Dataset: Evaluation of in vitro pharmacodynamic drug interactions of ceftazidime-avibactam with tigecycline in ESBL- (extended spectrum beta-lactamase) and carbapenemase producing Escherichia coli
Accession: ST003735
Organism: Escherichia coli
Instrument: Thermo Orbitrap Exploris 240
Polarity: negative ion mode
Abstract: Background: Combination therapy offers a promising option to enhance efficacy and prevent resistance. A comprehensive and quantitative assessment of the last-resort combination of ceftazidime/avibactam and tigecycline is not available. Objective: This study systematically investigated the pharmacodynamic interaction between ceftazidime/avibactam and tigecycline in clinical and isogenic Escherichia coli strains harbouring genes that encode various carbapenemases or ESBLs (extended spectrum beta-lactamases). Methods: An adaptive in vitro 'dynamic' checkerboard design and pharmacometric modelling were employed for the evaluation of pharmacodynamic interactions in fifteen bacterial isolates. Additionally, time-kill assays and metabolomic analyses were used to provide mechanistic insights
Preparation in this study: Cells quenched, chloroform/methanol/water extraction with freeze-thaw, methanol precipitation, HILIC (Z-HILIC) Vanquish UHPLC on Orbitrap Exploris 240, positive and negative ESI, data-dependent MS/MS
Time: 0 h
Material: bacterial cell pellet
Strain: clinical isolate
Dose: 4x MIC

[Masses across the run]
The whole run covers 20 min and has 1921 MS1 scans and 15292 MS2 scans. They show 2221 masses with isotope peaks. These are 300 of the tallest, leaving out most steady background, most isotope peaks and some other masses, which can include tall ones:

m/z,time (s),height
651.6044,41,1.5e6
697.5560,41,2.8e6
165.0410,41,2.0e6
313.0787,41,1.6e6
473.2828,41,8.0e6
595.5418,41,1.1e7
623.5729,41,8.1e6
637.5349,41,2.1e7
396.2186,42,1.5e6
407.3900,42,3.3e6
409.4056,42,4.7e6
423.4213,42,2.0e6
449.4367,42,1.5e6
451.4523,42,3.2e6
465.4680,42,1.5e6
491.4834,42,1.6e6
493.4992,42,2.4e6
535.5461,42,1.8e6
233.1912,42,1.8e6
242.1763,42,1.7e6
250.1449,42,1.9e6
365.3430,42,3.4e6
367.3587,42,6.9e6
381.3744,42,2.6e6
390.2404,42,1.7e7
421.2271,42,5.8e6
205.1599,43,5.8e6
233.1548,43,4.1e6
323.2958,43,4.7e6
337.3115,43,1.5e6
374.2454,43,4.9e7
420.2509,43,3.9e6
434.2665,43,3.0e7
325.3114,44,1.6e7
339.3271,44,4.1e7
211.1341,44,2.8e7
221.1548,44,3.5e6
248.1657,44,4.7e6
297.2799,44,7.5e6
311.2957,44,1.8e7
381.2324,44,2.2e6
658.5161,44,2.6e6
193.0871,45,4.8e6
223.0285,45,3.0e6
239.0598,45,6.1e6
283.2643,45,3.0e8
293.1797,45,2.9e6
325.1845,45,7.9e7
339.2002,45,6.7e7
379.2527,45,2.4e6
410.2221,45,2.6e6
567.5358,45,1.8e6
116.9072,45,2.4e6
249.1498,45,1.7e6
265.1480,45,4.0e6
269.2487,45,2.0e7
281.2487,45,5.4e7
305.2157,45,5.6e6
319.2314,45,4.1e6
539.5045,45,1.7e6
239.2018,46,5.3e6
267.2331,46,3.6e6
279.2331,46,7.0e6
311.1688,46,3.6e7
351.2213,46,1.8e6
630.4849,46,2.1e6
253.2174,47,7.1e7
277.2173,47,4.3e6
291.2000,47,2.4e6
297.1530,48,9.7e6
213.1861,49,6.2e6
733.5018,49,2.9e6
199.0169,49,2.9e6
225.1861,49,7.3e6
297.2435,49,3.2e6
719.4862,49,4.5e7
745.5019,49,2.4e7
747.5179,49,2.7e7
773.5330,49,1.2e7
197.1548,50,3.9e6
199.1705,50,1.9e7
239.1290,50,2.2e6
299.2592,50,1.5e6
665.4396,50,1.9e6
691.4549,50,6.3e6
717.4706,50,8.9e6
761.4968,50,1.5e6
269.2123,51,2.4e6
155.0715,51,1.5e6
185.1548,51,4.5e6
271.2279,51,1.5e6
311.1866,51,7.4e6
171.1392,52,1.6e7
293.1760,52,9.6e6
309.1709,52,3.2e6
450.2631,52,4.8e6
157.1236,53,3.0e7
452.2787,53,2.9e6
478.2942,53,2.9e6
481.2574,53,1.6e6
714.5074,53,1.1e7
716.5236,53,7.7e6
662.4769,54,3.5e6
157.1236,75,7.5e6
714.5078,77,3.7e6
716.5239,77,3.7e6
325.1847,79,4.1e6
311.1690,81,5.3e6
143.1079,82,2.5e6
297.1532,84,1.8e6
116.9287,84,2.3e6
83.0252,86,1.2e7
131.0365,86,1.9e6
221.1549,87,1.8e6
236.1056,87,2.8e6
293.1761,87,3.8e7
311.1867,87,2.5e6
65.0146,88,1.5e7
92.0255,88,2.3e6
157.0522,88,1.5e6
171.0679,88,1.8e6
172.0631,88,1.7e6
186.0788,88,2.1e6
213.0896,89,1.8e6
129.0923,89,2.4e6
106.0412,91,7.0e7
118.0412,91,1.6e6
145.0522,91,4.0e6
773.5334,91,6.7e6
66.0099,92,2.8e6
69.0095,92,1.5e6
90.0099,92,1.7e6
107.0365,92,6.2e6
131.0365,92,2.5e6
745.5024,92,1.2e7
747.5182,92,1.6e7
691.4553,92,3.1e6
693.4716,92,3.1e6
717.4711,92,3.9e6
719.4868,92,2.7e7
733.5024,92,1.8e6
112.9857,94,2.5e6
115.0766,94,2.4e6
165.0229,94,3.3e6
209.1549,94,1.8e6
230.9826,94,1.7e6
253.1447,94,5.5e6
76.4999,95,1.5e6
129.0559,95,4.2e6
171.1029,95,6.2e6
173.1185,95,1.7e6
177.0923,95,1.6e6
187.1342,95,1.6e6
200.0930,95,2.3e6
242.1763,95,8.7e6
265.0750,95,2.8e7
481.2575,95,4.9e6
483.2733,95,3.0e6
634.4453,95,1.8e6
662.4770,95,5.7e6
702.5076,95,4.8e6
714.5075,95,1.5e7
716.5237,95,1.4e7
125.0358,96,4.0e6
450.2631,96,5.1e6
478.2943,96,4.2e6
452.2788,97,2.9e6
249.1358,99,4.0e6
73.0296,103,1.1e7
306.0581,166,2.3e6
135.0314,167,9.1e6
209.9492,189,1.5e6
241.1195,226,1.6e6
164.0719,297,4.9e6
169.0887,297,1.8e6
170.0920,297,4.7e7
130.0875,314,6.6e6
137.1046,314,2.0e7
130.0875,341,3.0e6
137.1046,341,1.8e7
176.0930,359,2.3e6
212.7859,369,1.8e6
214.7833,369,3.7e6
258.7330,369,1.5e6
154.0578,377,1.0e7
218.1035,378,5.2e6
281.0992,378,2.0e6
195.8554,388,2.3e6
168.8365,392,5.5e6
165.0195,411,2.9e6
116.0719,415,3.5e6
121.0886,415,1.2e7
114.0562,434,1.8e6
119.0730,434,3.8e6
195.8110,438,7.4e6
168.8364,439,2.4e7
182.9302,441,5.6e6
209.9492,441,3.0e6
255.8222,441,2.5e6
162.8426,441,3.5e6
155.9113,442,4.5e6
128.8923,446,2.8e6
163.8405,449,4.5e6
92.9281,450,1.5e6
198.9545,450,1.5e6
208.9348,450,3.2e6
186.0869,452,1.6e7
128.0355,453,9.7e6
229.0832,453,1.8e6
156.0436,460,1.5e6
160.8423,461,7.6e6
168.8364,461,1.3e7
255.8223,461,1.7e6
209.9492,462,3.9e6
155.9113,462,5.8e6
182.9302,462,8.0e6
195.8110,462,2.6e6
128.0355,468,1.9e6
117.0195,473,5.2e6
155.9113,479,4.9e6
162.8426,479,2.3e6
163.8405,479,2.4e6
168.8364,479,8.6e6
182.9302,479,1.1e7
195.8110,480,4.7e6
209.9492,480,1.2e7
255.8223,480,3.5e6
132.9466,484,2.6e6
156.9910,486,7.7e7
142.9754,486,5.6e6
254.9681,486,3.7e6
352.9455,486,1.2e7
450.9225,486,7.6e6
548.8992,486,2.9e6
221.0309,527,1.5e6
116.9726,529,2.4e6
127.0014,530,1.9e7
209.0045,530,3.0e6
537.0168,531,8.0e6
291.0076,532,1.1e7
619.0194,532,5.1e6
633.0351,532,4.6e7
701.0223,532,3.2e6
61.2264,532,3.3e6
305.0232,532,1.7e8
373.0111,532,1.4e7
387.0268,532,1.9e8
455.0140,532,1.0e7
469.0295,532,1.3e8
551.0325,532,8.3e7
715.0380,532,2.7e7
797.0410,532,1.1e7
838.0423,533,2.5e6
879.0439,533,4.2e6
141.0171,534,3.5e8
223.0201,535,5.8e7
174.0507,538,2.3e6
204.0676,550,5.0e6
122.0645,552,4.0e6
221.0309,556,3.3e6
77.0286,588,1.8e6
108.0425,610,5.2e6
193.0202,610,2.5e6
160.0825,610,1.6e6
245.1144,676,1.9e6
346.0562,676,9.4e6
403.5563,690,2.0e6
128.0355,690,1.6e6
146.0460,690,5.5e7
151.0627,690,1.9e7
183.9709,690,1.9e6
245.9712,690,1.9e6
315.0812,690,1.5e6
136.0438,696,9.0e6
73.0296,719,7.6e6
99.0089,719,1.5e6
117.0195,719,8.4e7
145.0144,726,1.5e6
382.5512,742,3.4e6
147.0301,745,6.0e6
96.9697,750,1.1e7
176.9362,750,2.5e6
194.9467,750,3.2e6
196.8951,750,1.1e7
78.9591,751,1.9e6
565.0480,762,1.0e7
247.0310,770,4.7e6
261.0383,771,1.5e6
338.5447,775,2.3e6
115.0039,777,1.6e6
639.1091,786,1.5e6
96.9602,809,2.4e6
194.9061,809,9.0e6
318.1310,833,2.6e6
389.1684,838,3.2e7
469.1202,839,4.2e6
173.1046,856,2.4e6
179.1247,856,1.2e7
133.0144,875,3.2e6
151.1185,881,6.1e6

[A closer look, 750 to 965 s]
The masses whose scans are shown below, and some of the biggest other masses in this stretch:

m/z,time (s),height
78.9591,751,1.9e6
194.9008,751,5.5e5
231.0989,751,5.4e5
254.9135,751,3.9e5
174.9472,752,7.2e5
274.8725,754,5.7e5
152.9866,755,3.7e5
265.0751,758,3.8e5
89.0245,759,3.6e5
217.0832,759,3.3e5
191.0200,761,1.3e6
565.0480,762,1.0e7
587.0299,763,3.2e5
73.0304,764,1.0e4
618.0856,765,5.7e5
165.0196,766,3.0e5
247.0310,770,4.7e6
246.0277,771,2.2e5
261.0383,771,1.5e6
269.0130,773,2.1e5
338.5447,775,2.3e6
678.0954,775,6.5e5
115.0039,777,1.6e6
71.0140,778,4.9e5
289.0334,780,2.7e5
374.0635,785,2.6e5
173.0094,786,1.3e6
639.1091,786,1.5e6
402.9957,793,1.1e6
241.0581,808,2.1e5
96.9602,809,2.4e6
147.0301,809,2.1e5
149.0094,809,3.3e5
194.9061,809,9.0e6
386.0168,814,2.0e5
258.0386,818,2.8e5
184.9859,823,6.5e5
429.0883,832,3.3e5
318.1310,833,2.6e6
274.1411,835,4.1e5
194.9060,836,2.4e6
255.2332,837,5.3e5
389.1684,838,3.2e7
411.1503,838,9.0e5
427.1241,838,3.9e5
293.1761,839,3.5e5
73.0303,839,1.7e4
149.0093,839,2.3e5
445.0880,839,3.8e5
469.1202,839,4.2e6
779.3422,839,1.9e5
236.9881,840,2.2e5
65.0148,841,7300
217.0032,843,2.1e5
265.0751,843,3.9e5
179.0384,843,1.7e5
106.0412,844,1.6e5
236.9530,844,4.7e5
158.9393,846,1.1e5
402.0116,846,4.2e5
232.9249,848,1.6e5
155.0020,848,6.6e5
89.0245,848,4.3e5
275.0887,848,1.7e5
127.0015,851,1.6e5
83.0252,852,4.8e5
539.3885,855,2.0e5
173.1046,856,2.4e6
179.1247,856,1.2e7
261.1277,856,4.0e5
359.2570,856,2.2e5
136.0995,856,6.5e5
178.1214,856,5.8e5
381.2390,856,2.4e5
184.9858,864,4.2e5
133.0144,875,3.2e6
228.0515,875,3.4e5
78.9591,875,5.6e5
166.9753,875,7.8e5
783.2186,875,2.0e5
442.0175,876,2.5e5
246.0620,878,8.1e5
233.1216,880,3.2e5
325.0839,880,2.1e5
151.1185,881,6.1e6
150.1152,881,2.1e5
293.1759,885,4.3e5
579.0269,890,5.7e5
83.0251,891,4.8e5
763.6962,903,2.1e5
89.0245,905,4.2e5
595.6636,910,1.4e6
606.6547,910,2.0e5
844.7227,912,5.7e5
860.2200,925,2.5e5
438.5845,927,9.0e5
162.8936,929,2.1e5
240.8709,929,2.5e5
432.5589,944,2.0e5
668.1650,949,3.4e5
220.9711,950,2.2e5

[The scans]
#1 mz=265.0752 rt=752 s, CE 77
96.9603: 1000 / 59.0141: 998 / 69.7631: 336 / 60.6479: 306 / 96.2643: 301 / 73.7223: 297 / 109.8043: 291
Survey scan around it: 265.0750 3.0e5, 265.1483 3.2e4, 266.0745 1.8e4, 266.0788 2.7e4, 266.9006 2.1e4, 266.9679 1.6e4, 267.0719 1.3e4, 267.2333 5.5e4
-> Ion formula probably C10H17O6S-. A better scan would help confirm this.
Peak assignments:
- 96.9603 HO4S-
- 59.0141 C2H3O2-

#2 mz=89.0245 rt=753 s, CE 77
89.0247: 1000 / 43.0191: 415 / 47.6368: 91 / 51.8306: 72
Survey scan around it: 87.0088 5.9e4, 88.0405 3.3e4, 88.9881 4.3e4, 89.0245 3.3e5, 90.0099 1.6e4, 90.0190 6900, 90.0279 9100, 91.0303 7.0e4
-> The ion is C3H5O3-. A better scan would help confirm this.
Peak assignments:
- 89.0247 C3H5O3- (precursor)
- 43.0191 C2H3O-

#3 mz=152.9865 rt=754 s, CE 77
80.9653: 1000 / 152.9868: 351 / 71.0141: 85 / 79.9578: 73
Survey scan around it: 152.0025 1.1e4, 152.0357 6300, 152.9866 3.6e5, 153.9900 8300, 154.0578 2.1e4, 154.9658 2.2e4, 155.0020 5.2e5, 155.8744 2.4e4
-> [M-H]- of C3H6O5S; best candidate, uncertain: 3-Sulfopropanoic acid, O=C(O)CCS(=O)(=O)O. Class: Organic sulfonic acids and derivatives.
Peak assignments:
- 152.9868 C3H5O5S- (precursor)
- 80.9653 HO3S-
- 71.0141 C3H3O2-
Candidates for C3H6O5S [M-H]-, with the chance of each:
- 0.58 3-Sulfopropanoic acid, O=C(O)CCS(=O)(=O)O
- 0.05 3-hydroxy-2-oxopropane-1-sulfonic acid, O=C(CO)CS(=O)(=O)O
- 0.37 other

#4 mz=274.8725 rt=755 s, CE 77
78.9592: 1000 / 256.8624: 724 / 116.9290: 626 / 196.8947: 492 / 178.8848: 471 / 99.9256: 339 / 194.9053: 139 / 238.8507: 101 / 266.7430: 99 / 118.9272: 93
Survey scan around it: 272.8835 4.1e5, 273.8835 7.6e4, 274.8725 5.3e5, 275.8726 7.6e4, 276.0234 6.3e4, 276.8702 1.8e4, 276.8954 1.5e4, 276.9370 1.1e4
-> Likely inorganic or metal-containing ion.

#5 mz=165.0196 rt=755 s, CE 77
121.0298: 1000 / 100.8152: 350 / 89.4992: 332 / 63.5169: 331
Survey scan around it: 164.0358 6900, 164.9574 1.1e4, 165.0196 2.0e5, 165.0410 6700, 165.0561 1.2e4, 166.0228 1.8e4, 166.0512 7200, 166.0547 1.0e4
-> The ion is C8H5O4-. A better scan would help confirm this. Much of the strong signal is not assigned to this ion.

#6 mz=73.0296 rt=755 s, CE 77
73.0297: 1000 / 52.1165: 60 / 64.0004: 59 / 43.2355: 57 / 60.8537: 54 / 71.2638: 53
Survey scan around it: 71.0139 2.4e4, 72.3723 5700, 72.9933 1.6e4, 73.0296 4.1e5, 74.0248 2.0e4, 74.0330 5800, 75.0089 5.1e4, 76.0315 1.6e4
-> The ion is C3H5O2-. A better scan would help confirm this.

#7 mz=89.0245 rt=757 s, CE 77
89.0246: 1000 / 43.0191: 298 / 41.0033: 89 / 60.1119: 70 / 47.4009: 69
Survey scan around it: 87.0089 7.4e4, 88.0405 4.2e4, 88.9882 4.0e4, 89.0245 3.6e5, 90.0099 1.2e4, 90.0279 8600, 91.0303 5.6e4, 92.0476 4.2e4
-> The ion is C3H5O3-.
Peak assignments:
- 89.0246 C3H5O3- (precursor)
- 43.0191 C2H3O-
- 41.0033 C2HO-

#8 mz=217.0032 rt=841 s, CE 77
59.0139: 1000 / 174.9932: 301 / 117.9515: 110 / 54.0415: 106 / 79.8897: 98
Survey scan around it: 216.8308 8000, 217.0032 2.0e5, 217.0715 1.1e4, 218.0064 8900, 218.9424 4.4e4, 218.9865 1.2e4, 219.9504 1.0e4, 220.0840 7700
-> Formula candidates: C4H11O6P2- 0.16. Neutral losses: C2H2O to 174.9932.

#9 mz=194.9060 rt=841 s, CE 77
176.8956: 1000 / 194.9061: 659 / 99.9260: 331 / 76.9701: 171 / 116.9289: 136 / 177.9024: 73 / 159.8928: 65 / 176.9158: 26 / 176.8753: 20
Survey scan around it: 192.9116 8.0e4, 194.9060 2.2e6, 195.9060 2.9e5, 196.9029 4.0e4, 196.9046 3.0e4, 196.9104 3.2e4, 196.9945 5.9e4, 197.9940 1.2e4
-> Likely inorganic or metal-containing ion.

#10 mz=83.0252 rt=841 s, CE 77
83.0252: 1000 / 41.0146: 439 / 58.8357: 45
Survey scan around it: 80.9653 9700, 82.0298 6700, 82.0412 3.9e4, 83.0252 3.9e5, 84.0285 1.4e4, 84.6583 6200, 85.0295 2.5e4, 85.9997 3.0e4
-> C3H3N2O-; most likely C3H4N2O as [M-H]-. No structure assigned. A better scan would help confirm this.
Candidates for C3H4N2O [M-H]-, with the chance of each:
- 0.26 1,3-Dihydroimidazol-2-one, O=c1[nH]cc[nH]1
- 0.04 Cyanoacetamide, N#CCC(N)=O
- 0.70 other

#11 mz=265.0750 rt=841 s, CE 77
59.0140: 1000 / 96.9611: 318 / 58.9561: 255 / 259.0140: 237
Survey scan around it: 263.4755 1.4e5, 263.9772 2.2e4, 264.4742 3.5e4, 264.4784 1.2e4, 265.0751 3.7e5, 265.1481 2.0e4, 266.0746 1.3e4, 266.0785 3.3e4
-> Ion formula probably C10H17O6S-. A better scan would help confirm this.
Peak assignments:
- 96.9611 HO4S-
- 59.0140 C2H3O2-

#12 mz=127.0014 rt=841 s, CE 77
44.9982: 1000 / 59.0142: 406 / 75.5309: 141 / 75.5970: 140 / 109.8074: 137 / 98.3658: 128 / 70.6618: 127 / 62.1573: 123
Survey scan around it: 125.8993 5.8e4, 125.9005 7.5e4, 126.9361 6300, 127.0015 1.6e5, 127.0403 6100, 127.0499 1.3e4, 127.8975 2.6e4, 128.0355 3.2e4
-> Probably not a sample metabolite as such: salt cluster ion, C3H4O4Na-.

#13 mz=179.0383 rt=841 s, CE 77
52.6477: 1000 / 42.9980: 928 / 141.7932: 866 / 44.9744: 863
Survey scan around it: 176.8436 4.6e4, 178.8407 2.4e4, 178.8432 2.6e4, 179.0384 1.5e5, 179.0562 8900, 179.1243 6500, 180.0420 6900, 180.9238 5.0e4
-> Ion formula probably C6H11O4S-. A better scan would help confirm this. Much of the strong signal is not assigned to this ion.

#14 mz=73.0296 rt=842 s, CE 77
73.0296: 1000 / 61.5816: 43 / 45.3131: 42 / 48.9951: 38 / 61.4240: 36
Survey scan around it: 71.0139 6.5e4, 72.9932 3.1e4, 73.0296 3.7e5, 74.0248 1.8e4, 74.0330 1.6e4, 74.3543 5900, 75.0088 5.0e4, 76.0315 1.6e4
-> The ion is C3H5O2-. A better scan would help confirm this.

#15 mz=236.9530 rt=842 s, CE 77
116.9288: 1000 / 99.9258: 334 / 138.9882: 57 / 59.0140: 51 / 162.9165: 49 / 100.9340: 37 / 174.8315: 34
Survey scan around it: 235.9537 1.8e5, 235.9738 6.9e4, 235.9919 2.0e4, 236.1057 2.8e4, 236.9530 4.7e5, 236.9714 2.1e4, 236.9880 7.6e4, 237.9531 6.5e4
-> Likely inorganic or metal-containing ion. A better scan would help confirm this.

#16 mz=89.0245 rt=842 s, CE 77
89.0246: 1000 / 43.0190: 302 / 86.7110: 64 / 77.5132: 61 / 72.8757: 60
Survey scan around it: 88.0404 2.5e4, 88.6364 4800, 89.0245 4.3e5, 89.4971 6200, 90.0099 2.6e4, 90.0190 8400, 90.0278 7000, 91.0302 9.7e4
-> The ion is C3H5O3-. A better scan would help confirm this.
Peak assignments:
- 89.0246 C3H5O3- (precursor)
- 43.0190 C2H3O-

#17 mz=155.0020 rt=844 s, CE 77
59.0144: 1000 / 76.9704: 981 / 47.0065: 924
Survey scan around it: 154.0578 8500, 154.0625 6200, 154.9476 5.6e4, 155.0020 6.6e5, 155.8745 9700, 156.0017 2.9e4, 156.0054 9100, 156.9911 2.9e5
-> Ion formula probably C3H7O5S-. A better scan would help confirm this.
Peak assignments:
- 76.9704 CHO2S-
- 59.0144 C2H3O2-

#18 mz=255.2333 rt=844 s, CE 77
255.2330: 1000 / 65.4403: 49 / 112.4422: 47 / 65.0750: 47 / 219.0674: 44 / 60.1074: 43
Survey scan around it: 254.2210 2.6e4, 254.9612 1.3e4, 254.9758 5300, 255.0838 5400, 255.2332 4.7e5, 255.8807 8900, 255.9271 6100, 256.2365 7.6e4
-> The ion is C16H31O2-. A better scan would help confirm this.

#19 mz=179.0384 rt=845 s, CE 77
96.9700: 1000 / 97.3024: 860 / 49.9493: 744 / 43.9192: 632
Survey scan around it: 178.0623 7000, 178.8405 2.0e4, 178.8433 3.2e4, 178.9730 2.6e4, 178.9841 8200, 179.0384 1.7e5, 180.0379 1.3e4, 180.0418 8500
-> Ion formula probably C6H11O4S-. A better scan would help confirm this. Much of the strong signal is not assigned to this ion.

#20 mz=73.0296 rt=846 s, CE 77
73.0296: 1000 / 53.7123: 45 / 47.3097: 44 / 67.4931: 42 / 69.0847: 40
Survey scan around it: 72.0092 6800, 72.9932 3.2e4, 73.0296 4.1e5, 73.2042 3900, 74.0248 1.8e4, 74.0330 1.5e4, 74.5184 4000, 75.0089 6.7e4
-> The ion is C3H5O2-. A better scan would help confirm this.

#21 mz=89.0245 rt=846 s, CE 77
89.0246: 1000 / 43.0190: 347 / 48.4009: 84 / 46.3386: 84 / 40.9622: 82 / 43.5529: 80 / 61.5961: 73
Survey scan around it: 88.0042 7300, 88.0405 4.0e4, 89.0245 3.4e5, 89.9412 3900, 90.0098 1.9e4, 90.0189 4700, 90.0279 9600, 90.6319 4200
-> The ion is C3H5O3-. A better scan would help confirm this.

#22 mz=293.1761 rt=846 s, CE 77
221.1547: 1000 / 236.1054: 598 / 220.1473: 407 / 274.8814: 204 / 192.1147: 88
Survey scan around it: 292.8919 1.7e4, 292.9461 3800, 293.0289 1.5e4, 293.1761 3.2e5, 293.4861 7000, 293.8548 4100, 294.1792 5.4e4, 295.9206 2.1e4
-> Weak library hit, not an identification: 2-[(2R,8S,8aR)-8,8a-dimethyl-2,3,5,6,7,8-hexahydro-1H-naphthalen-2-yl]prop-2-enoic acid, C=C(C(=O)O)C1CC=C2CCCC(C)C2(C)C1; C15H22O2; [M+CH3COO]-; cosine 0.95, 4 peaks. Formula candidates: C17H25O4- 0.87.

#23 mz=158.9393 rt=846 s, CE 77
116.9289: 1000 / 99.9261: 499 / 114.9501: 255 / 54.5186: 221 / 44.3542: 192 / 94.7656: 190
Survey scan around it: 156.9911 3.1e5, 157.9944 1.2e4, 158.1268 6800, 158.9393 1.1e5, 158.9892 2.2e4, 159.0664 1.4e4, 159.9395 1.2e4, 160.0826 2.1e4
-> Likely metal adduct ion.

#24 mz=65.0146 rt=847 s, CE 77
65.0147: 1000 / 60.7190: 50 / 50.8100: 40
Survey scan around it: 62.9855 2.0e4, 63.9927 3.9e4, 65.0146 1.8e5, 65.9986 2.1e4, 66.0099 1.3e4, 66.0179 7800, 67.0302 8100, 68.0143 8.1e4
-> The ion is C3HN2-. A better scan would help confirm this.

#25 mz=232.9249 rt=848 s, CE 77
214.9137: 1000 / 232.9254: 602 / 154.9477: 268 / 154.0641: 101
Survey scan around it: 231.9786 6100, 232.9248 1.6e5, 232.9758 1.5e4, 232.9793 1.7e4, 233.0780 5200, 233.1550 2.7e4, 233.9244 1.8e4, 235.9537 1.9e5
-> Likely inorganic or metal-containing ion. A better scan would help confirm this.

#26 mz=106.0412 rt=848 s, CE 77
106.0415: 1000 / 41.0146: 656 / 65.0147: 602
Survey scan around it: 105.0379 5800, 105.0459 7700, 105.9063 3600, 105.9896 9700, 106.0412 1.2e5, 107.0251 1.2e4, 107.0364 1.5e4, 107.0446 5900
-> C5H4N3-; most likely C5H5N3 as [M-H]-. No structure assigned.
Peak assignments:
- 106.0415 C5H4N3- (precursor)
- 65.0147 C3HN2-
Candidates for C5H5N3 [M-H]-, with the chance of each:
- 0.10 5-ethynyl-1H-imidazol-2-amine, C#Cc1cnc(N)[nH]1
- 0.04 CC(CC#N)=NC#N (in silico)
- 0.86 other

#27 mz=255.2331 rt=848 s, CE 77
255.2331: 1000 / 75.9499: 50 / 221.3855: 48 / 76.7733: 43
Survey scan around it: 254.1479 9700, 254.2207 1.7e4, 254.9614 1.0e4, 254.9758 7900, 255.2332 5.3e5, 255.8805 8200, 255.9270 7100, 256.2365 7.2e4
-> The ion is C16H31O2-. A better scan would help confirm this.

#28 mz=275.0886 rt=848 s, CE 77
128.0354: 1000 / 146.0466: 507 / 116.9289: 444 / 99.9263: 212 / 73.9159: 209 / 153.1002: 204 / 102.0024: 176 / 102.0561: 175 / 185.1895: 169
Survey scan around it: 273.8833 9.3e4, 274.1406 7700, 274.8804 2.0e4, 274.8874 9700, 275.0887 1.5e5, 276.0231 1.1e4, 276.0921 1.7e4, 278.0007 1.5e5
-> The ion is C10H15N2O7-. A better scan would help confirm this.
Peak assignments:
- 146.0466 C5H8NO4-
- 128.0354 C5H6NO3-
- 102.0561 C4H8NO2-

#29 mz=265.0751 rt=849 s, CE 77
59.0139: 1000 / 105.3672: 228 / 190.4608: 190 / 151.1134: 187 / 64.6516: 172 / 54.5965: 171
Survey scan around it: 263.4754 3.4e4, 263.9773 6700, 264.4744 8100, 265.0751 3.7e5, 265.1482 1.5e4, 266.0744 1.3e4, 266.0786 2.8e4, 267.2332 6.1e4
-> The ion is C10H17O6S-. A better scan would help confirm this.
Peak assignments:
- 59.0139 C2H3O2-

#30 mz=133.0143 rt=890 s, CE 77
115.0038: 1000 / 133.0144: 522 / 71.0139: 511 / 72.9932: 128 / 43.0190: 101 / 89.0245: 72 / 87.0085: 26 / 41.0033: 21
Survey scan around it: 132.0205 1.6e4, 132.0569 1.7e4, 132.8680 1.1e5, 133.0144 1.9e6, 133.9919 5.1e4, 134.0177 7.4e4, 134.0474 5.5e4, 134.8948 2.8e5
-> Neutral formula C4H6O5 ([M-H]-); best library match Malic acid, SMILES O=C(O)CC(O)C(=O)O. Belongs to Hydroxy acids and derivatives.
Peak assignments:
- 133.0144 C4H5O5- (precursor)
- 115.0038 C4H3O4-
- 89.0245 C3H5O3-
- 87.0085 C3H3O3-
- 72.9932 C2HO3-
- 71.0139 C3H3O2-
- 43.0190 C2H3O-
- 41.0033 C2HO-

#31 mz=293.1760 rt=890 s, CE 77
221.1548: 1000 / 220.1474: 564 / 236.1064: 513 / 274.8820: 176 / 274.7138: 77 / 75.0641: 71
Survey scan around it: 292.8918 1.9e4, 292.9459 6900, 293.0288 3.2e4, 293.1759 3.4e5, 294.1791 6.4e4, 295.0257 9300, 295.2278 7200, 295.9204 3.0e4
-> Formula only (level 4): ion C17H25O4-; adduct uncertain.
Peak assignments:
- 236.1064 C13H16O4-•
- 221.1548 C14H21O2-
- 220.1474 C14H20O2-•

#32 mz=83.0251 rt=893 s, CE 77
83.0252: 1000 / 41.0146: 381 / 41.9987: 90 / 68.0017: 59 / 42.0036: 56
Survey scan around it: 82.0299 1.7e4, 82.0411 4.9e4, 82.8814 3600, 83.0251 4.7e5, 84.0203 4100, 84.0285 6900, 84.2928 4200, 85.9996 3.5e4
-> C3H3N2O-; most likely C3H4N2O as [M-H]-. No structure assigned.
Peak assignments:
- 83.0252 C3H3N2O- (precursor)
- 68.0017 C2N2O-•
- 41.9987 CNO-
Candidates for C3H4N2O [M-H]-, with the chance of each:
- 0.37 N-cyanoacetamide, CC(=O)NC#N
- 0.63 other

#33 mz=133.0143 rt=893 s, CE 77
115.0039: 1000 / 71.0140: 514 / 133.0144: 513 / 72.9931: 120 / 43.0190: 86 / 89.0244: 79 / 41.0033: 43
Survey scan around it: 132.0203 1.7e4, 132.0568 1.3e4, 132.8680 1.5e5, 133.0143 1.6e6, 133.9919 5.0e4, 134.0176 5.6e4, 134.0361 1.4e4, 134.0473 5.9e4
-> Neutral formula C4H6O5 ([M-H]-); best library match Malic acid, SMILES C(O)(CC(=O)O)C(=O)O. No standard was run, so an isomer is possible.
Peak assignments:
- 133.0144 C4H5O5- (precursor)
- 115.0039 C4H3O4-
- 89.0244 C3H5O3-
- 72.9931 C2HO3-
- 71.0140 C3H3O2-
- 43.0190 C2H3O-
- 41.0033 C2HO-

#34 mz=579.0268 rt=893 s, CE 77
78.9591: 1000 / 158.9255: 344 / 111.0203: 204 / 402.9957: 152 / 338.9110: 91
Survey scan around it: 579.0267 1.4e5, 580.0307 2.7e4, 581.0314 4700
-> C15H21N2O18P2-; most likely C15H22N2O18P2 as [M-H]-. No structure assigned.
Peak assignments:
- 402.9957 C9H13N2O12P2-
- 111.0203 C4H3N2O2-
- 78.9591 O3P-

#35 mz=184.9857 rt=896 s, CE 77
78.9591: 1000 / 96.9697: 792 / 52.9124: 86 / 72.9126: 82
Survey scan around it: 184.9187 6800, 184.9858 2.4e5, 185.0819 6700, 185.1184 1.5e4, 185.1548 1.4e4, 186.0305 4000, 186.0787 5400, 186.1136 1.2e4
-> C3H6O7P-; most likely C3H7O7P as [M-H]-. No structure assigned.
Peak assignments:
- 96.9697 H2O4P-
- 78.9591 O3P-
Candidates for C3H7O7P [M-H]-, with the chance of each:
- 0.11 3-phosphoglyceric acid, O=C(O)C(O)COP(=O)(O)O
- 0.11 2-phosphoglyceric acid, O=C(O)C(CO)OP(=O)(O)O
- 0.78 other

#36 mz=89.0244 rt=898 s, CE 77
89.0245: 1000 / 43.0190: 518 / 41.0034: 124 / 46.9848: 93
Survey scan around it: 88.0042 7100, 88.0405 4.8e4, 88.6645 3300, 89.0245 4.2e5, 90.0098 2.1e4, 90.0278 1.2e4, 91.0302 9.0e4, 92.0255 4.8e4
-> The ion is C3H5O3-.
Peak assignments:
- 89.0245 C3H5O3- (precursor)
- 43.0190 C2H3O-
- 41.0034 C2HO-

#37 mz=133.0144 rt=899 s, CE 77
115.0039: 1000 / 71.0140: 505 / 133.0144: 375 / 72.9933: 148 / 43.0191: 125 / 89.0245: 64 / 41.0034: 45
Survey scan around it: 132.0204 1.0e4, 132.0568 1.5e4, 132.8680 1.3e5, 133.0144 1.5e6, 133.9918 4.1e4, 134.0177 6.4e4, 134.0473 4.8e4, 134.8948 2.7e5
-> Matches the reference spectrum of Malic acid. Formula C4H6O5, ion [M-H]-, structure O=C(O)CC(O)C(=O)O. (Organic acids and derivatives / Hydroxy acids and derivatives).
Peak assignments:
- 133.0144 C4H5O5- (precursor)
- 115.0039 C4H3O4-
- 89.0245 C3H5O3-
- 72.9933 C2HO3-
- 71.0140 C3H3O2-
- 43.0191 C2H3O-
- 41.0034 C2HO-

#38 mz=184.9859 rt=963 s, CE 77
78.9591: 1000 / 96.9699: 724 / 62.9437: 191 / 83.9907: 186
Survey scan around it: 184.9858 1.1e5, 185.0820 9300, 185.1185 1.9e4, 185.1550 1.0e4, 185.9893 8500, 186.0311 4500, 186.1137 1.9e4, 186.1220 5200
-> C3H6O7P-; most likely C3H7O7P as [M-H]-. No structure assigned.
Peak assignments:
- 96.9699 H2O4P-
- 78.9591 O3P-
Candidates for C3H7O7P [M-H]-, with the chance of each:
- 0.11 3-phosphoglyceric acid, O=C(O)C(O)COP(=O)(O)O
- 0.11 2-phosphoglyceric acid, O=C(O)C(CO)OP(=O)(O)O
- 0.78 other

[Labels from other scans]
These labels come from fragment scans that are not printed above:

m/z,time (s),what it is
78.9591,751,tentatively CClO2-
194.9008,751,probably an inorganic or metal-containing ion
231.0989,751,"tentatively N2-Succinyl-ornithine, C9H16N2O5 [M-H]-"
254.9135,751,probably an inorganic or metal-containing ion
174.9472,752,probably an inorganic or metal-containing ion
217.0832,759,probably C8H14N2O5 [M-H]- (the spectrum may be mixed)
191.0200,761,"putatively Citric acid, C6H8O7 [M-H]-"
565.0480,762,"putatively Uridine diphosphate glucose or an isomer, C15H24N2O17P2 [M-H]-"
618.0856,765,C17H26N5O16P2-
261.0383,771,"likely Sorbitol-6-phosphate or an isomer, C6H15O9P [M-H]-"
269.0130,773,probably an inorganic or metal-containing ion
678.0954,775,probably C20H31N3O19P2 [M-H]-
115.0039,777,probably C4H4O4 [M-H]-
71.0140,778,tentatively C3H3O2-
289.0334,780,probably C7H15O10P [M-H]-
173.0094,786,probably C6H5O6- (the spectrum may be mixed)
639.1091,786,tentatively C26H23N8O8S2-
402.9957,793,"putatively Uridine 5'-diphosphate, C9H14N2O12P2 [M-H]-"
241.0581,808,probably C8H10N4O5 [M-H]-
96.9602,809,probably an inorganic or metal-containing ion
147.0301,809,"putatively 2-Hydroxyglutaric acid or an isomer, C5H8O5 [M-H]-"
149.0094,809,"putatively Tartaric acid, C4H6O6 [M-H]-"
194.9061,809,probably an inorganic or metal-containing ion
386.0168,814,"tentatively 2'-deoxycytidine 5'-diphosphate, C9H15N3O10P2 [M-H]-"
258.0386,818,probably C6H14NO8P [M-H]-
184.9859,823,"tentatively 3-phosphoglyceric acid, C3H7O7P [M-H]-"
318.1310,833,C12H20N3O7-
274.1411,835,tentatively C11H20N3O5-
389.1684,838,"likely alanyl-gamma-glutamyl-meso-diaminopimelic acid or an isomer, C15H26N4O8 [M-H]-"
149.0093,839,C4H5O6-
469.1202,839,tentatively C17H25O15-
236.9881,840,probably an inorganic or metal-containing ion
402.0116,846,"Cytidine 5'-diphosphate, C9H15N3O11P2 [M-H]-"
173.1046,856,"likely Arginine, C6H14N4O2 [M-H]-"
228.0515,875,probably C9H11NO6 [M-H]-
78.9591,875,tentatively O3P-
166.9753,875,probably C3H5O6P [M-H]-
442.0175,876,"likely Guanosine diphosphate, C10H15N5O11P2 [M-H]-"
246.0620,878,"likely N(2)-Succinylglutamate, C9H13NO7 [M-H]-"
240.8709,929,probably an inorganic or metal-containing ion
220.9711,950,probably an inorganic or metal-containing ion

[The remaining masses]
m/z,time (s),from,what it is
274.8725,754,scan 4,probably an inorganic or metal-containing ion
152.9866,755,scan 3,"tentatively 3-Sulfopropanoic acid, C3H6O5S [M-H]-"
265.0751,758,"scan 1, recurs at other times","tentatively C10H17O6S- (perhaps background, or a peak's tail)"
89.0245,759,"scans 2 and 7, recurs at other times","probably C3H5O3- (perhaps background, or a peak's tail)"
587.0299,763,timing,probably [M+Na-2H]- of the molecule that gives 565.0480 (putatively Uridine diphosphate glucose or an isomer)
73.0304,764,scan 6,probably C3H5O2-
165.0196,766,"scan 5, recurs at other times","probably C8H5O4- (the spectrum may be mixed) (perhaps background, or a peak's tail)"
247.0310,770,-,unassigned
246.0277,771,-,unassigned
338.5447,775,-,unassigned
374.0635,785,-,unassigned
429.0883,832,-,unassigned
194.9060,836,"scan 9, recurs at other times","probably an inorganic or metal-containing ion (perhaps background, or a peak's tail)"
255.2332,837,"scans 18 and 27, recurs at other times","probably C16H31O2- (perhaps background, or a peak's tail)"
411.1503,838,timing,probably [M+Na-2H]- of the molecule that gives 389.1684 (C15H26N4O8)
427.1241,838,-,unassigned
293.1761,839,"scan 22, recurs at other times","unassigned (perhaps background, or a peak's tail)"
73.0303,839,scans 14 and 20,probably C3H5O2-
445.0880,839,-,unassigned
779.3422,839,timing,probably [2M-H]- of the molecule that gives 389.1684 (C15H26N4O8)
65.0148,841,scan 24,probably C3HN2-
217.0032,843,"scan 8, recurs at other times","unassigned (perhaps background, or a peak's tail)"
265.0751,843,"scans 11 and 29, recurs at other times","tentatively C10H17O6S- (perhaps background, or a peak's tail)"
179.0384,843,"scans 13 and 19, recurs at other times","tentatively C6H11O4S- (the spectrum may be mixed) (perhaps background, or a peak's tail)"
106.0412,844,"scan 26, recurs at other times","probably C5H5N3 [M-H]- (perhaps background, or a peak's tail)"
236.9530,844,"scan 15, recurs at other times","probably an inorganic or metal-containing ion (perhaps background, or a peak's tail)"
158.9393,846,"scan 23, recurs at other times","probably a metal adduct ion (perhaps background, or a peak's tail)"
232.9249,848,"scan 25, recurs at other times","probably an inorganic or metal-containing ion (perhaps background, or a peak's tail)"
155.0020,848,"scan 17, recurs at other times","tentatively C3H7O5S- (perhaps background, or a peak's tail)"
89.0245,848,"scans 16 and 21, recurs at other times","probably C3H5O3- (perhaps background, or a peak's tail)"
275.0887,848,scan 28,probably C10H15N2O7-
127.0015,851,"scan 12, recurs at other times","probably a salt cluster ion (perhaps background, or a peak's tail)"
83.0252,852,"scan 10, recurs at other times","probably C3H4N2O [M-H]- (perhaps background, or a peak's tail)"
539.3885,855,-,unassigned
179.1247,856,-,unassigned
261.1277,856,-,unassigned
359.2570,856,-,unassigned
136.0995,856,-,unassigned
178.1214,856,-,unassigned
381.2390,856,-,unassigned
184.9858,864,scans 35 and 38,probably C3H7O7P [M-H]-
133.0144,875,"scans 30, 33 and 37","putatively Malic acid, C4H6O5 [M-H]-"
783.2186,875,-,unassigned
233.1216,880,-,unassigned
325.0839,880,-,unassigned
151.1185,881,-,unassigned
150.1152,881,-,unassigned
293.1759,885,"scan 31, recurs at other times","C17H25O4- (perhaps background, or a peak's tail)"
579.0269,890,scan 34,probably C15H22N2O18P2 [M-H]-
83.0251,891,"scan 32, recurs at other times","probably C3H4N2O [M-H]- (perhaps background, or a peak's tail)"
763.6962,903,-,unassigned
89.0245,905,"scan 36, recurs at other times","C3H5O3- (perhaps background, or a peak's tail)"
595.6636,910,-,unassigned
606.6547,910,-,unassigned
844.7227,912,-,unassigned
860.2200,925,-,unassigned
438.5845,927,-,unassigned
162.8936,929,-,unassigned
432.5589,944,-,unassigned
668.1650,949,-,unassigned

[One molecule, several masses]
- At 762 s, 2 masses probably come from one molecule, putatively Uridine diphosphate glucose or an isomer (C15H24N2O17P2): 565.0480 [M-H]- and 587.0299 [M+Na-2H]-.
- At 838 s, 3 masses probably come from one molecule, likely alanyl-gamma-glutamyl-meso-diaminopimelic acid or an isomer (C15H26N4O8): 389.1684 [M-H]-, 411.1503 [M+Na-2H]- and 779.3422 [2M-H]-.